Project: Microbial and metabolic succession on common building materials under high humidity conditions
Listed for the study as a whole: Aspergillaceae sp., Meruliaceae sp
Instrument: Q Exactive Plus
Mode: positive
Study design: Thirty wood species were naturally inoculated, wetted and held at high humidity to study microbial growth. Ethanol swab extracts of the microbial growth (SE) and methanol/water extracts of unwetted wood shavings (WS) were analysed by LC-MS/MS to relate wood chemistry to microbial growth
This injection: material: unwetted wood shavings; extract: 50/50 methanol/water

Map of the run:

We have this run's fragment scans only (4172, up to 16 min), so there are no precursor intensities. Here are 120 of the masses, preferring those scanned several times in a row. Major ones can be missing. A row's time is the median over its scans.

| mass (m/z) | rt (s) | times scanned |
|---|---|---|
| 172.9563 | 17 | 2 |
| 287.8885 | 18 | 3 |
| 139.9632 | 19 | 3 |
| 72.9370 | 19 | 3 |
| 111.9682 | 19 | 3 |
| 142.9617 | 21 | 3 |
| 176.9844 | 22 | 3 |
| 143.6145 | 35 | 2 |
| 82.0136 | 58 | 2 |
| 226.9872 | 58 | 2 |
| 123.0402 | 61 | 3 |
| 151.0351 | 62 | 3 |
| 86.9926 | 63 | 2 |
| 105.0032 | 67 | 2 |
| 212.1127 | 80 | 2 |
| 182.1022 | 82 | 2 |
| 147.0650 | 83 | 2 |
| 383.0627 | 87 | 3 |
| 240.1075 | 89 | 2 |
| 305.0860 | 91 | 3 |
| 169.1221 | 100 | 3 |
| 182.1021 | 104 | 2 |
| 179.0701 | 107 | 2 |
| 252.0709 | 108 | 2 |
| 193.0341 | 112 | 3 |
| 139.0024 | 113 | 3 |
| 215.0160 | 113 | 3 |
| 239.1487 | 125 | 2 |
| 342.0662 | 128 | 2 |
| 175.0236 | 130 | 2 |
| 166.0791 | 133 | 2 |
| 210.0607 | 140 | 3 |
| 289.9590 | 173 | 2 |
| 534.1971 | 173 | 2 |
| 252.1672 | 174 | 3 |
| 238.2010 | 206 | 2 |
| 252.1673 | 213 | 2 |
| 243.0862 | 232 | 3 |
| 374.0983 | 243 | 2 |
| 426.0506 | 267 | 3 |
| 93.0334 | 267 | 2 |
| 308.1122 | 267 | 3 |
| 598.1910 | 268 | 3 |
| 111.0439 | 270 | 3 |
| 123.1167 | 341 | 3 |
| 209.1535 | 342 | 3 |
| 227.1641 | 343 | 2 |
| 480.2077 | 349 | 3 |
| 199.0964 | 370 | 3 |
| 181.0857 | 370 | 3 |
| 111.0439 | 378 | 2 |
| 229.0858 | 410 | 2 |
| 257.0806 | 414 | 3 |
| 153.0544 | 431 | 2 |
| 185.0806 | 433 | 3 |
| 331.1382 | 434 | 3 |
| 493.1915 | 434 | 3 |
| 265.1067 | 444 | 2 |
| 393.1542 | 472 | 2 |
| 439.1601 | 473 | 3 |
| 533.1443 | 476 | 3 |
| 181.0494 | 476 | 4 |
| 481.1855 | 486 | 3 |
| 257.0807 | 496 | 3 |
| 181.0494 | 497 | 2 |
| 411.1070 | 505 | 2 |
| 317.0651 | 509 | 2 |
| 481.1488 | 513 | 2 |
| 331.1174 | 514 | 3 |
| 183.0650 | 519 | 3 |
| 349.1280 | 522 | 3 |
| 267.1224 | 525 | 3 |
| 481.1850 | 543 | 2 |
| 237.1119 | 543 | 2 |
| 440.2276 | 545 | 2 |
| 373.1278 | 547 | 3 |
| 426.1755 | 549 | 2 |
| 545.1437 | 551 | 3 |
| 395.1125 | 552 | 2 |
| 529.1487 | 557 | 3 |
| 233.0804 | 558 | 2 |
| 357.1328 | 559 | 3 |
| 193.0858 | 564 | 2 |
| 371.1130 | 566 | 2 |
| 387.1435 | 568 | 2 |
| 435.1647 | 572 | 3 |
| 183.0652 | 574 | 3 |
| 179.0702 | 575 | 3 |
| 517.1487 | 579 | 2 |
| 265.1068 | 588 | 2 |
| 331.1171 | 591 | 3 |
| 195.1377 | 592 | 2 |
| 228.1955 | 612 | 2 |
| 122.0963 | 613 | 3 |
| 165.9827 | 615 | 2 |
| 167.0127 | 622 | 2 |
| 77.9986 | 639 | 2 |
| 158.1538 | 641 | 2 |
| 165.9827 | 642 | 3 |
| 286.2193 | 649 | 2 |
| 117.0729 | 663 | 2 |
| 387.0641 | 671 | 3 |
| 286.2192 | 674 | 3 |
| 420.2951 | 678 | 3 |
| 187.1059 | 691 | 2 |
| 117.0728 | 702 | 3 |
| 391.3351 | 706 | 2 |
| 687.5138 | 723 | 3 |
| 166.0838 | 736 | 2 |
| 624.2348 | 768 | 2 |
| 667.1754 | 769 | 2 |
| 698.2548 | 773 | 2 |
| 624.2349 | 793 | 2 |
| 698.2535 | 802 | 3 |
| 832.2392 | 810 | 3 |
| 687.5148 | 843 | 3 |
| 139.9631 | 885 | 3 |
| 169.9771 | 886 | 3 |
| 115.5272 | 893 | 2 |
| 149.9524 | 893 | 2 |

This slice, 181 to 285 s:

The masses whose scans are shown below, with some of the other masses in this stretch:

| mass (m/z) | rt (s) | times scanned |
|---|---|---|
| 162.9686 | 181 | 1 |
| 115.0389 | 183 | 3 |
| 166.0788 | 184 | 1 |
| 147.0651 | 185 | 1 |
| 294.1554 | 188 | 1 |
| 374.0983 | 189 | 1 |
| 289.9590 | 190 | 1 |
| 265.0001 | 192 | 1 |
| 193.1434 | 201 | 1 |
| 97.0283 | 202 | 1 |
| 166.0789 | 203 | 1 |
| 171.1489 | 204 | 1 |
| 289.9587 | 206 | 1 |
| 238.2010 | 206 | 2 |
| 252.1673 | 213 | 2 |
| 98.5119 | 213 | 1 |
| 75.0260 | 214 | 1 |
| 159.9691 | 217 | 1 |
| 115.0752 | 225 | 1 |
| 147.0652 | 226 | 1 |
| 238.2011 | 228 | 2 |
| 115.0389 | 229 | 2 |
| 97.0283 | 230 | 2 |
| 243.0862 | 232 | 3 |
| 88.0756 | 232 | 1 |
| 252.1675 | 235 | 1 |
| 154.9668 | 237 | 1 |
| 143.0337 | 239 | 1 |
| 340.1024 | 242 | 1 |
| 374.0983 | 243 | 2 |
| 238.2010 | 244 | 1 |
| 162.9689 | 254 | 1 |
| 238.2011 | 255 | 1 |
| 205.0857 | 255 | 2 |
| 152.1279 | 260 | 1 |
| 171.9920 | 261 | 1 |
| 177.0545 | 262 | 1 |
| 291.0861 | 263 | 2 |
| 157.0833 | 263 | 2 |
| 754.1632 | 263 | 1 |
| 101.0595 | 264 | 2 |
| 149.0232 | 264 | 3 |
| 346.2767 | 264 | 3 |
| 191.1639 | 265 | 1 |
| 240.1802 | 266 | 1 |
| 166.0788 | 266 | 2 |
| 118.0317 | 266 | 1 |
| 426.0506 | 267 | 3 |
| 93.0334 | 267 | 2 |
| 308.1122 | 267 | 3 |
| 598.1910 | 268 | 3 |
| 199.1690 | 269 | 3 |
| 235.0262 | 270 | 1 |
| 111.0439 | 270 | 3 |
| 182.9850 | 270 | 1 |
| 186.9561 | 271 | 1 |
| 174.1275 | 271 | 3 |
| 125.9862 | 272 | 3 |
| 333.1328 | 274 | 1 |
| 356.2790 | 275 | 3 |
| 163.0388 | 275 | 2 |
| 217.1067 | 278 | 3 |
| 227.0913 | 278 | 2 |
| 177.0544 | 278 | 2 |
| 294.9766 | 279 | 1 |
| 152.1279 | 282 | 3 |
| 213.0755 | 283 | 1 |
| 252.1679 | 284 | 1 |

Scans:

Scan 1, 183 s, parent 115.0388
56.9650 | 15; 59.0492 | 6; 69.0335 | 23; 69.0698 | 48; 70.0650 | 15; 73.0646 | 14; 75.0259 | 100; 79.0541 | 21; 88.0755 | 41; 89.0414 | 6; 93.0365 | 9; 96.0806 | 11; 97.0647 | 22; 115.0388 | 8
Precursor loses CH2O2 to 69.0335. Small ions: 59.0492 C3H7O+.

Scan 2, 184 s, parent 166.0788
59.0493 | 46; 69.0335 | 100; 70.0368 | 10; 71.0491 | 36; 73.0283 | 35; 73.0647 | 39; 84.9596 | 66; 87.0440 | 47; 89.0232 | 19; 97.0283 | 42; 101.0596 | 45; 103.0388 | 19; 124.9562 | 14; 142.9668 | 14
Likely formula C6H12O5 ([M+H]+, ion C6H13O5+). The selected precursor is its M+1 isotope peak. Confidence 0.87.

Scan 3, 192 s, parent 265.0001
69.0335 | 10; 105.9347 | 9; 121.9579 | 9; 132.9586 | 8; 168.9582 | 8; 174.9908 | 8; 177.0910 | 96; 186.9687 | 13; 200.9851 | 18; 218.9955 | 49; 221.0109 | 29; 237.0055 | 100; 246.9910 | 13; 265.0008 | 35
Reads as iron adduct ion (FeC7H13O7+). Confidence 0.80.

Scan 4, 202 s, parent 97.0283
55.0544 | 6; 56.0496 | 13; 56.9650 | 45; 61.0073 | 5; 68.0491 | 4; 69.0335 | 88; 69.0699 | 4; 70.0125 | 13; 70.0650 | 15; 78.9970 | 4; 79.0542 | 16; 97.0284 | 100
Precursor loses CO to 69.0335.

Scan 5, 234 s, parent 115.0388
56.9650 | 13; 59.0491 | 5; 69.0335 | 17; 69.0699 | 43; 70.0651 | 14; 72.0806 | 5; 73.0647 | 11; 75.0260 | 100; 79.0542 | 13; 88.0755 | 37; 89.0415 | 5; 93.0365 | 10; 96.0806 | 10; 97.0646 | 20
Precursor loses CH2O2 to 69.0335. Small ions: 69.0335 C4H5O+.

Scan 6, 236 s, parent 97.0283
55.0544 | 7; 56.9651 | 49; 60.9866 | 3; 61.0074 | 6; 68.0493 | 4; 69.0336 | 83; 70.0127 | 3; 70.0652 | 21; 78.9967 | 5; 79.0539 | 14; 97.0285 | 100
Precursor loses CO to 69.0336. Small ions: 69.0336 C4H5O+.

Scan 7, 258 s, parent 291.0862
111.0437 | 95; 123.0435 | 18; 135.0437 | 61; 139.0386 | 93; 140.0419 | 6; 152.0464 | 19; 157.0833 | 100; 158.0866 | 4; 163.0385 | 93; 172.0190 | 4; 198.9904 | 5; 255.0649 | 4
Likely formula C15H14O6 ([M+H]+, ion C15H15O6+). Confidence 0.99.
Assigned peaks:
255.0649 C15H11O4+ (loss of 2 H2O)
163.0385 C9H7O3+ (loss of C6H8O3)
152.0464 C8H8O3+•
139.0386 C7H7O3+ (loss of C8H8O3)
135.0437 C8H7O2+ (loss of C7H8O4)
123.0435 C7H7O2+ (loss of C8H8O4)
111.0437 C6H7O2+ (loss of C9H8O4)

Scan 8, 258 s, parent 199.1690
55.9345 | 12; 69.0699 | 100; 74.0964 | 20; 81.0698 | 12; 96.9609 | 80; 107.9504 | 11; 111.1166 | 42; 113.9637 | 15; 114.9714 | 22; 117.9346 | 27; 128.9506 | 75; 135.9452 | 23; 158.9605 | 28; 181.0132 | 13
Likely formula C12H22O2 ([M+H]+, ion C12H23O2+). Some main peaks are unassigned, so the spectrum may be mixed.

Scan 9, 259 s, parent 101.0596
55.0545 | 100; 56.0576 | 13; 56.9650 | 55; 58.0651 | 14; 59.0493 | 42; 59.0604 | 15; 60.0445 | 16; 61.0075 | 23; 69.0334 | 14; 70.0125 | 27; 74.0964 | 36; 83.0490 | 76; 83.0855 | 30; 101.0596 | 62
Likely formula C5H8O2 ([M+H]+, ion C5H9O2+).

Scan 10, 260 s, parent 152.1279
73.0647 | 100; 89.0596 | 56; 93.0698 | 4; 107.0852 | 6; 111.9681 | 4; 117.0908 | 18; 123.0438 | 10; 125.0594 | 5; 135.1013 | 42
Tentatively 2-(2-Ethoxyethoxy)ethanol, CCOCCOCCO (C6H14O3, [M+NH4]+). Confidence 0.54.
Structure candidates for C6H14O3 [M+NH4]+, most likely first:
0.54 2-(2-Ethoxyethoxy)ethanol, CCOCCOCCO
0.46 none of these
Assigned peaks:
135.1013 C6H15O3+ (loss of NH3)
117.0908 C6H13O2+ (loss of H2O + NH3)
89.0596 C4H9O2+
73.0647 C4H9O+

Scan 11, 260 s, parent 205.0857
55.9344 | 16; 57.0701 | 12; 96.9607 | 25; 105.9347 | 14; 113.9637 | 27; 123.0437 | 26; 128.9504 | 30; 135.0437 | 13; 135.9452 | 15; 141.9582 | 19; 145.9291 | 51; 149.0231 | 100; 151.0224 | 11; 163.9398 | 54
Composition C12H13O3+; not identified further. This scan alone may not settle the call. Some main peaks are unassigned, so the spectrum may be mixed.

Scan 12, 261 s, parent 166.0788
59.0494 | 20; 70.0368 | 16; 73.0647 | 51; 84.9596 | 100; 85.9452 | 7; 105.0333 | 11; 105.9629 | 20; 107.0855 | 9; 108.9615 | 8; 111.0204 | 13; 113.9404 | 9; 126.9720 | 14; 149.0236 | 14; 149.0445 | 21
Composition C6H13O5+; not identified further. The selected precursor is its M+1 isotope peak.

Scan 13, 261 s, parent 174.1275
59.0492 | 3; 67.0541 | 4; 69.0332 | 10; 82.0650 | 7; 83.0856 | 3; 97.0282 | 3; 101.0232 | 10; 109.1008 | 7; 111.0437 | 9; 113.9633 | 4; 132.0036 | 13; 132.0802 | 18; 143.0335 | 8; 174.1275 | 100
Likely formula C12H15N ([M+H]+, ion C12H16N+).

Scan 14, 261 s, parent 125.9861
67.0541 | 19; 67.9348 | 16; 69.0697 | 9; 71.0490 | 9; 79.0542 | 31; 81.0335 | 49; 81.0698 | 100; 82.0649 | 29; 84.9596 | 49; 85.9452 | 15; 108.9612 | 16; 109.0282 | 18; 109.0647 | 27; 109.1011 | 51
Not annotated.

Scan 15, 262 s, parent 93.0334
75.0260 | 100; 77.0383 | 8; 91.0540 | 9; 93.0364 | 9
Composition C6H5O+; not identified further. This ion alone may not settle the call.

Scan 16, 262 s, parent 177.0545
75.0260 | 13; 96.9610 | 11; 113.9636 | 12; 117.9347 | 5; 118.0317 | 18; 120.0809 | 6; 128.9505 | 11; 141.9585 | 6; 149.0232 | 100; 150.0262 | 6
Likely Monoethyl phthalate, CCOC(=O)c1ccccc1C(=O)O or a close isomer (C10H10O4, [M+H-H2O]+). Confidence 0.76.
Structure candidates for C10H10O4 [M+H-H2O]+, most likely first:
0.25 Monoethyl phthalate, CCOC(=O)c1ccccc1C(=O)O
0.75 none of these
Assigned peaks:
149.0232 C8H5O3+ (loss of C2H4)

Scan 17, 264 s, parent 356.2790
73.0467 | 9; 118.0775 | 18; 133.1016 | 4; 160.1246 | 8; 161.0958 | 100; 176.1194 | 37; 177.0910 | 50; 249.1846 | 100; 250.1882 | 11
Tentatively 1,4-bis(2-tert-butylperoxypropan-2-yl)benzene, CC(C)(C)OOC(C)(C)c1ccc(C(C)(C)OOC(C)(C)C)cc1 (C20H34O4, [M+NH4]+). Confidence 0.57.
Structure candidates for C20H34O4 [M+NH4]+, most likely first:
0.57 1,4-bis(2-tert-butylperoxypropan-2-yl)benzene, CC(C)(C)OOC(C)(C)c1ccc(C(C)(C)OOC(C)(C)C)cc1
0.43 none of these
Assigned peaks:
177.0910 C11H13O2+
176.1194 C12H16O+•
161.0958 C11H13O+
133.1016 C10H13+
118.0775 C9H10+•

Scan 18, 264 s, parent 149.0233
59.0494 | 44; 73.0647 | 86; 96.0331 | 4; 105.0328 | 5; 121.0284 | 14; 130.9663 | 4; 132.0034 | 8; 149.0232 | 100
Tentative composition C8H5O3+. Possibly formed in the source.

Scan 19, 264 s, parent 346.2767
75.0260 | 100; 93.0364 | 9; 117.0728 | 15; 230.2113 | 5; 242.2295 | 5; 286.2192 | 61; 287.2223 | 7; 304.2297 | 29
Precursor loses C3H6 to 304.2297. Candidate ion formulas, none certain: C19H40NO2S+ 0.67. Top candidate: [M+H]+ of C19H39NO2S. If C19H40NO2S+: assigned ions: 304.2297 C16H34NO2S+, 286.2192 C16H32NOS+, 230.2113 C13H28NO2+, 117.0728 C6H13S+, 93.0364 C3H9OS+, 75.0260 C3H7S+.

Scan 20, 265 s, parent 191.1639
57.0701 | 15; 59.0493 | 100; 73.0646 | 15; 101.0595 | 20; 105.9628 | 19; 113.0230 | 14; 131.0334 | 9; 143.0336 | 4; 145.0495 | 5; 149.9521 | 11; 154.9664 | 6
Likely formula C10H22O3 ([M+H]+, ion C10H23O3+). Confidence 0.87. Class: Organooxygen compounds.
Assigned peaks:
101.0595 C5H9O2+
73.0646 C4H9O+ (loss of C6H14O2)
59.0493 C3H7O+ (loss of C7H16O2)
57.0701 C4H9+ (loss of C6H14O3)

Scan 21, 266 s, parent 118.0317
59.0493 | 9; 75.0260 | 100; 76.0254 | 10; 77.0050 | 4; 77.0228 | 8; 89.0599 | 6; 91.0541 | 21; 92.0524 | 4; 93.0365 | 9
Reads as aluminium adduct ion (AlC2H7N2O2+). Confidence 0.63.

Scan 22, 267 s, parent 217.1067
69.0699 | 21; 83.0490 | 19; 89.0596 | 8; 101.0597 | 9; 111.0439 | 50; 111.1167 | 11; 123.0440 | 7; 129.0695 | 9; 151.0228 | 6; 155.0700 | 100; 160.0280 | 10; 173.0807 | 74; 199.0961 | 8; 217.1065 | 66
Tentatively Lactone G (AA-DEG), O=C1CCCCC(=O)OCCOCCO1 (C10H16O5, [M+H]+). Confidence 0.60.
Structure candidates for C10H16O5 [M+H]+, most likely first:
0.60 Lactone G (AA-DEG), O=C1CCCCC(=O)OCCOCCO1
0.40 none of these
Assigned peaks:
217.1065 precursor
199.0961 C10H15O4+ (loss of H2O)
173.0807 C8H13O4+ (loss of C2H4O)
155.0700 C8H11O3+ (loss of C2H6O2)
123.0440 C7H7O2+
111.1167 C8H15+ (loss of C2H2O5)
111.0439 C6H7O2+ (loss of C4H10O3)
101.0597 C5H9O2+ (loss of C5H8O3)
89.0596 C4H9O2+ (loss of C6H8O3)
83.0490 C5H7O+ (loss of C5H10O4)
69.0699 C5H9+ (loss of C5H8O5)

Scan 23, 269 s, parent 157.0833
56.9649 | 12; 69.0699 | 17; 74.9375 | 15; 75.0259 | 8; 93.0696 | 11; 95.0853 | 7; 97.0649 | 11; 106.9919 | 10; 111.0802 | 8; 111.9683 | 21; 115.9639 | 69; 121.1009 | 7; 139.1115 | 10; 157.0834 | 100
Composition C6H14NaO3+; not identified further. This ion alone may not settle the call.

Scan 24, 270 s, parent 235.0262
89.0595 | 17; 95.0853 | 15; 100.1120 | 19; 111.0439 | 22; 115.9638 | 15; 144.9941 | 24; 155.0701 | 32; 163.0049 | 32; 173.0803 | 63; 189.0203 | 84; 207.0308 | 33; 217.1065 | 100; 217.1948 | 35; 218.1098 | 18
Precursor loses CO to 207.0308, CH2O2 to 189.0203, SO3 to 155.0701. Small ions: 95.0853 C7H11+, 89.0595 C4H9O2+. Commonly read as 89.0595 (polyethylene glycol unit), though other structures fit.

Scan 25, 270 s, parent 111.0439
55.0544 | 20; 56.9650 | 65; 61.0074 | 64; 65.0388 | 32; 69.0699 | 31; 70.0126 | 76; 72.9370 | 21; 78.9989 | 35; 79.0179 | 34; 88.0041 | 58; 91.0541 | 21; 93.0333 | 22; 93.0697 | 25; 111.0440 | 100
Composition C6H7O2+; not identified further. Possibly formed in the source. Some main peaks are unassigned, so the spectrum may be mixed.

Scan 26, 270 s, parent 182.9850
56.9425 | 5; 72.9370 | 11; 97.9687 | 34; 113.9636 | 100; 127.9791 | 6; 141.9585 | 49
Reads as inorganic or metal-containing ion. Confidence 0.80.

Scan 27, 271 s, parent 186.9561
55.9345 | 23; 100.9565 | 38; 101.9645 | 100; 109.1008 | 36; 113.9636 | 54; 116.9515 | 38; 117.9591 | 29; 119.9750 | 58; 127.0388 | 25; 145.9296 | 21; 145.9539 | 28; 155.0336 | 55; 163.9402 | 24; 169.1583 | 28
Reads as inorganic or metal-containing ion. Confidence 0.80.

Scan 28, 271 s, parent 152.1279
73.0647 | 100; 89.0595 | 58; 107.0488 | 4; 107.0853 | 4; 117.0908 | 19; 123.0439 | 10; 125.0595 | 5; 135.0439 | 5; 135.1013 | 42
Tentatively 2-(2-Ethoxyethoxy)ethanol, CCOCCOCCO (C6H14O3, [M+NH4]+). Confidence 0.54. Class: Organooxygen compounds.
Structure candidates for C6H14O3 [M+NH4]+, most likely first:
0.54 2-(2-Ethoxyethoxy)ethanol, CCOCCOCCO
0.46 none of these
Assigned peaks:
135.1013 C6H15O3+ (loss of NH3)
117.0908 C6H13O2+ (loss of H2O + NH3)
89.0595 C4H9O2+
73.0647 C4H9O+

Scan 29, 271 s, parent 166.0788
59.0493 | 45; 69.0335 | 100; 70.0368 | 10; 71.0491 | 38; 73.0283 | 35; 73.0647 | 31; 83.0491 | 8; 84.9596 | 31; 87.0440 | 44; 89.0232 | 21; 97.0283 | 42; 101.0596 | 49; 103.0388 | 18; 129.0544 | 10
Not annotated.

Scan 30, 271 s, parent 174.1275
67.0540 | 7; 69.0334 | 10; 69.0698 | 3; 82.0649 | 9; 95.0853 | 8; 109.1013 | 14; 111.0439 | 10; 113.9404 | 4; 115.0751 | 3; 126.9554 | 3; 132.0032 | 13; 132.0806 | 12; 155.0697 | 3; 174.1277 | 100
Tentative composition C12H16N+.

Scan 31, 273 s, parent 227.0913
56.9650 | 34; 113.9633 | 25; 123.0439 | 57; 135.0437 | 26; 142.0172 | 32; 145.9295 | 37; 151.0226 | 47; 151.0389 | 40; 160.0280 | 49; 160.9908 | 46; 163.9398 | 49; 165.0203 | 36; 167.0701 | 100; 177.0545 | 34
Composition C11H15O5+; not identified further. Some main peaks are unassigned, so the spectrum may be mixed.

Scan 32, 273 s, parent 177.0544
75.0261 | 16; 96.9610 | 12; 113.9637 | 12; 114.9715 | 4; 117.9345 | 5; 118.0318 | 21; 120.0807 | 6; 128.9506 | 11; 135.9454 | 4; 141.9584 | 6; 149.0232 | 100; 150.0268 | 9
Likely Monoethyl phthalate, CCOC(=O)c1ccccc1C(=O)O or a close isomer (C10H10O4, [M+H-H2O]+). Confidence 0.77.
Structure candidates for C10H10O4 [M+H-H2O]+, most likely first:
0.26 Monoethyl phthalate, CCOC(=O)c1ccccc1C(=O)O
0.74 none of these
Assigned peaks:
149.0232 C8H5O3+ (loss of C2H4)

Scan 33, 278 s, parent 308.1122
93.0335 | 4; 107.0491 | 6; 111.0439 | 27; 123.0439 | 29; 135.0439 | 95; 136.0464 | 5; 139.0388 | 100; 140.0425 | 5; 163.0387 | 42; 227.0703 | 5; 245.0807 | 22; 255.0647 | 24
Likely formula C15H14O6 ([M+NH4]+, ion C15H18NO6+). Confidence 0.99.
Structure candidates for C15H14O6 [M+NH4]+, most likely first:
0.12 O=C(O)C(Cc1ccc(O)c(O)c1)c1ccc(O)c(O)c1 (in silico)
0.03 3,4,2',4',alpha-Pentahydroxydihydrochalcone, O=C(c1ccc(O)cc1O)C(O)Cc1ccc(O)c(O)c1
0.03 2-(3,4-dihydroxyphenyl)-3,4-dihydro-2H-chromene-3,4,8-triol, Oc1ccc(C2Oc3c(O)cccc3C(O)C2O)cc1O
0.82 none of these
Assigned peaks:
255.0647 C15H11O4+ (loss of 2 H2O + NH3)
245.0807 C14H13O4+ (loss of CH5NO2)
227.0703 C14H11O3+
163.0387 C9H7O3+ (loss of C6H11NO3)
139.0388 C7H7O3+ (loss of C8H11NO3)
135.0439 C8H7O2+ (loss of C7H11NO4)
123.0439 C7H7O2+ (loss of C8H11NO4)
111.0439 C6H7O2+ (loss of C9H11NO4)
107.0491 C7H7O+
93.0335 C6H5O+

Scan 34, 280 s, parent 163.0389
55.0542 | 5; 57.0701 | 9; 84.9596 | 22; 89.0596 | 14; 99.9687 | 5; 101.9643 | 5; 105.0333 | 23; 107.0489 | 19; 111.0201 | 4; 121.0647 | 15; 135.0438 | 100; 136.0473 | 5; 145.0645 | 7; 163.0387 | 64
Composition C9H7O3+; not identified further. Confidence 1.00.
Assigned peaks:
163.0387 precursor
135.0438 C8H7O2+ (loss of CO)
107.0489 C7H7O+ (loss of C2O2)
105.0333 C7H5O+ (loss of C2H2O2)

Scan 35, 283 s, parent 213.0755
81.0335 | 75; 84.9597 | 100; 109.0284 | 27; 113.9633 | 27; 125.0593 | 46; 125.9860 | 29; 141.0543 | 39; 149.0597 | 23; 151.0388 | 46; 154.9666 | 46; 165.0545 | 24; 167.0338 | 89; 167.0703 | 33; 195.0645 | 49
Likely formula C10H12O5 ([M+H]+, ion C10H13O5+). Confidence 0.97. Class: Organooxygen compounds.
Assigned peaks:
195.0645 C10H11O4+ (loss of H2O)
167.0703 C9H11O3+ (loss of CH2O2)
167.0338 C8H7O4+ (loss of C2H6O)
165.0545 C9H9O3+ (loss of CH4O2)
151.0388 C8H7O3+ (loss of C2H6O2)
149.0597 C9H9O2+ (loss of CH2O2 + H2O)
141.0543 C7H9O3+ (loss of C3H4O2)
125.0593 C7H9O2+ (loss of C3H4O3)
109.0284 C6H5O2+ (loss of C4H8O3)
81.0335 C5H5O+ (loss of C5H8O4)

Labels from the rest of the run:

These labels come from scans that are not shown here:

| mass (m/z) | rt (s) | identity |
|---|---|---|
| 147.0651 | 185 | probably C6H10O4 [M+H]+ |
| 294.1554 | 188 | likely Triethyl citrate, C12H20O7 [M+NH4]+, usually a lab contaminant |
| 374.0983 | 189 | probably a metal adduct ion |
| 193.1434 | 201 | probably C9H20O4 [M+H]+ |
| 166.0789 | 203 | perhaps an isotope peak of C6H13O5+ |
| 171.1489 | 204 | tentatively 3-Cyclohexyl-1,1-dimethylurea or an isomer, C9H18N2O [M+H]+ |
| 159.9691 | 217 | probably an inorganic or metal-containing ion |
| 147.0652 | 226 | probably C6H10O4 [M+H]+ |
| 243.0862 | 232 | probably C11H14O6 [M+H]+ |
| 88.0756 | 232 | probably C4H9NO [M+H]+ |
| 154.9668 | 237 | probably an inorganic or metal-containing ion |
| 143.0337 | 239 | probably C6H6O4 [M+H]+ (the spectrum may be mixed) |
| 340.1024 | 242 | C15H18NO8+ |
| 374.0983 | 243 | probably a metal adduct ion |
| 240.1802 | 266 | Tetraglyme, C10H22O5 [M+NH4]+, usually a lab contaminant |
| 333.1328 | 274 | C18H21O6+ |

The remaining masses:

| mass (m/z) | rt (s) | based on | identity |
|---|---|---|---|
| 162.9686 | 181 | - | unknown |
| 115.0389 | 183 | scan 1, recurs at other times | unknown (perhaps background, or a peak's tail) |
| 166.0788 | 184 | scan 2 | perhaps an isotope peak of C6H13O5+ |
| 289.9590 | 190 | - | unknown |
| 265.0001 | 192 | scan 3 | probably an iron adduct ion |
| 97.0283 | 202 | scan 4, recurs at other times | unknown (perhaps background, or a peak's tail) |
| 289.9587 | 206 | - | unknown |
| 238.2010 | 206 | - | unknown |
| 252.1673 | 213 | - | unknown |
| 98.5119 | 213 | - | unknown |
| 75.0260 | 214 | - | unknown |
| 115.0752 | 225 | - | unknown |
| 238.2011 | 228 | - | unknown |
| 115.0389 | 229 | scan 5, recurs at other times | unknown (perhaps background, or a peak's tail) |
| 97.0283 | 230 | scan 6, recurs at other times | unknown (perhaps background, or a peak's tail) |
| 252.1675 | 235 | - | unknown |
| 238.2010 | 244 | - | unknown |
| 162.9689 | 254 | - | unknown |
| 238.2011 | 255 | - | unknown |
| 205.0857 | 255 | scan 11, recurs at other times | probably C12H13O3+ (the spectrum may be mixed) (perhaps background, or a peak's tail) |
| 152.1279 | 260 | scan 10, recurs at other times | tentatively 2-(2-Ethoxyethoxy)ethanol, C6H14O3 [M+NH4]+, usually a lab contaminant (perhaps background, or a peak's tail) |
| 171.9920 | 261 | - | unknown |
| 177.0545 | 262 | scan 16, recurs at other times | likely Monoethyl phthalate or an isomer, C10H10O4 [M+H-H2O]+, usually a lab contaminant (perhaps background, or a peak's tail) |
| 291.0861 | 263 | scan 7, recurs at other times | probably C15H14O6 [M+H]+ (perhaps background, or a peak's tail) |
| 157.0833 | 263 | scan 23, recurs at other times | probably C6H14NaO3+ (perhaps background, or a peak's tail) |
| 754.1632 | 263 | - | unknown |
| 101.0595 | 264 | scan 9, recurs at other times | probably C5H8O2 [M+H]+ (perhaps background, or a peak's tail) |
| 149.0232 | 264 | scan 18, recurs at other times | tentatively C8H5O3+ (perhaps background, or a peak's tail) |
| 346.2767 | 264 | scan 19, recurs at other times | unknown (perhaps background, or a peak's tail) |
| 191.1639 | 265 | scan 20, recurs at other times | probably C10H22O3 [M+H]+ (perhaps background, or a peak's tail) |
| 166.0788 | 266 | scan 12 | perhaps an isotope peak of C6H13O5+ |
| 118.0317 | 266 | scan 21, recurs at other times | probably an aluminium adduct ion (perhaps background, or a peak's tail) |
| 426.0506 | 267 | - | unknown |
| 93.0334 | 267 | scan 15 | probably C6H5O+ |
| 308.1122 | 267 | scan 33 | probably C15H14O6 [M+NH4]+ |
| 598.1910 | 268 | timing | probably [2M+NH4]+ of the molecule that gives 308.1122 (C15H14O6) |
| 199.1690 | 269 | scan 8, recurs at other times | probably C12H22O2 [M+H]+ (the spectrum may be mixed) (perhaps background, or a peak's tail) |
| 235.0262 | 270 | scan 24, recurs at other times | unknown (perhaps background, or a peak's tail) |
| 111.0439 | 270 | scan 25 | probably C6H7O2+ (the spectrum may be mixed) |
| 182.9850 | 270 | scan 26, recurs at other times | probably an inorganic or metal-containing ion (perhaps background, or a peak's tail) |
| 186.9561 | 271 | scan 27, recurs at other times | probably an inorganic or metal-containing ion (perhaps background, or a peak's tail) |
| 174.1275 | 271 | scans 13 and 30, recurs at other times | probably C12H15N [M+H]+ (perhaps background, or a peak's tail) |
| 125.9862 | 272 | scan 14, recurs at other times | unknown (perhaps background, or a peak's tail) |
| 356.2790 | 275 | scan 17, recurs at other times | tentatively 1,4-bis(2-tert-butylperoxypropan-2-yl)benzene, C20H34O4 [M+NH4]+, usually a lab contaminant (perhaps background, or a peak's tail) |
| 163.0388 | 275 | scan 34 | C9H7O3+ |
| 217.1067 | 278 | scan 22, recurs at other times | tentatively Lactone G (AA-DEG), C10H16O5 [M+H]+, usually a lab contaminant (perhaps background, or a peak's tail) |
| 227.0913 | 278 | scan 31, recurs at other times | probably C11H15O5+ (the spectrum may be mixed) (perhaps background, or a peak's tail) |
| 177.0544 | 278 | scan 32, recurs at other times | likely Monoethyl phthalate or an isomer, C10H10O4 [M+H-H2O]+, usually a lab contaminant (perhaps background, or a peak's tail) |
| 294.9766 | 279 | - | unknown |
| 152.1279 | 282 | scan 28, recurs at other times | tentatively 2-(2-Ethoxyethoxy)ethanol, C6H14O3 [M+NH4]+, usually a lab contaminant (perhaps background, or a peak's tail) |
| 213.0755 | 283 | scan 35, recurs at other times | probably C10H12O5 [M+H]+ (perhaps background, or a peak's tail) |
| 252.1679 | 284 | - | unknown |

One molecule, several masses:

- At 267 s, 2 masses probably come from one molecule, C15H14O6: 308.1122 [M+NH4]+ and 598.1910 [2M+NH4]+.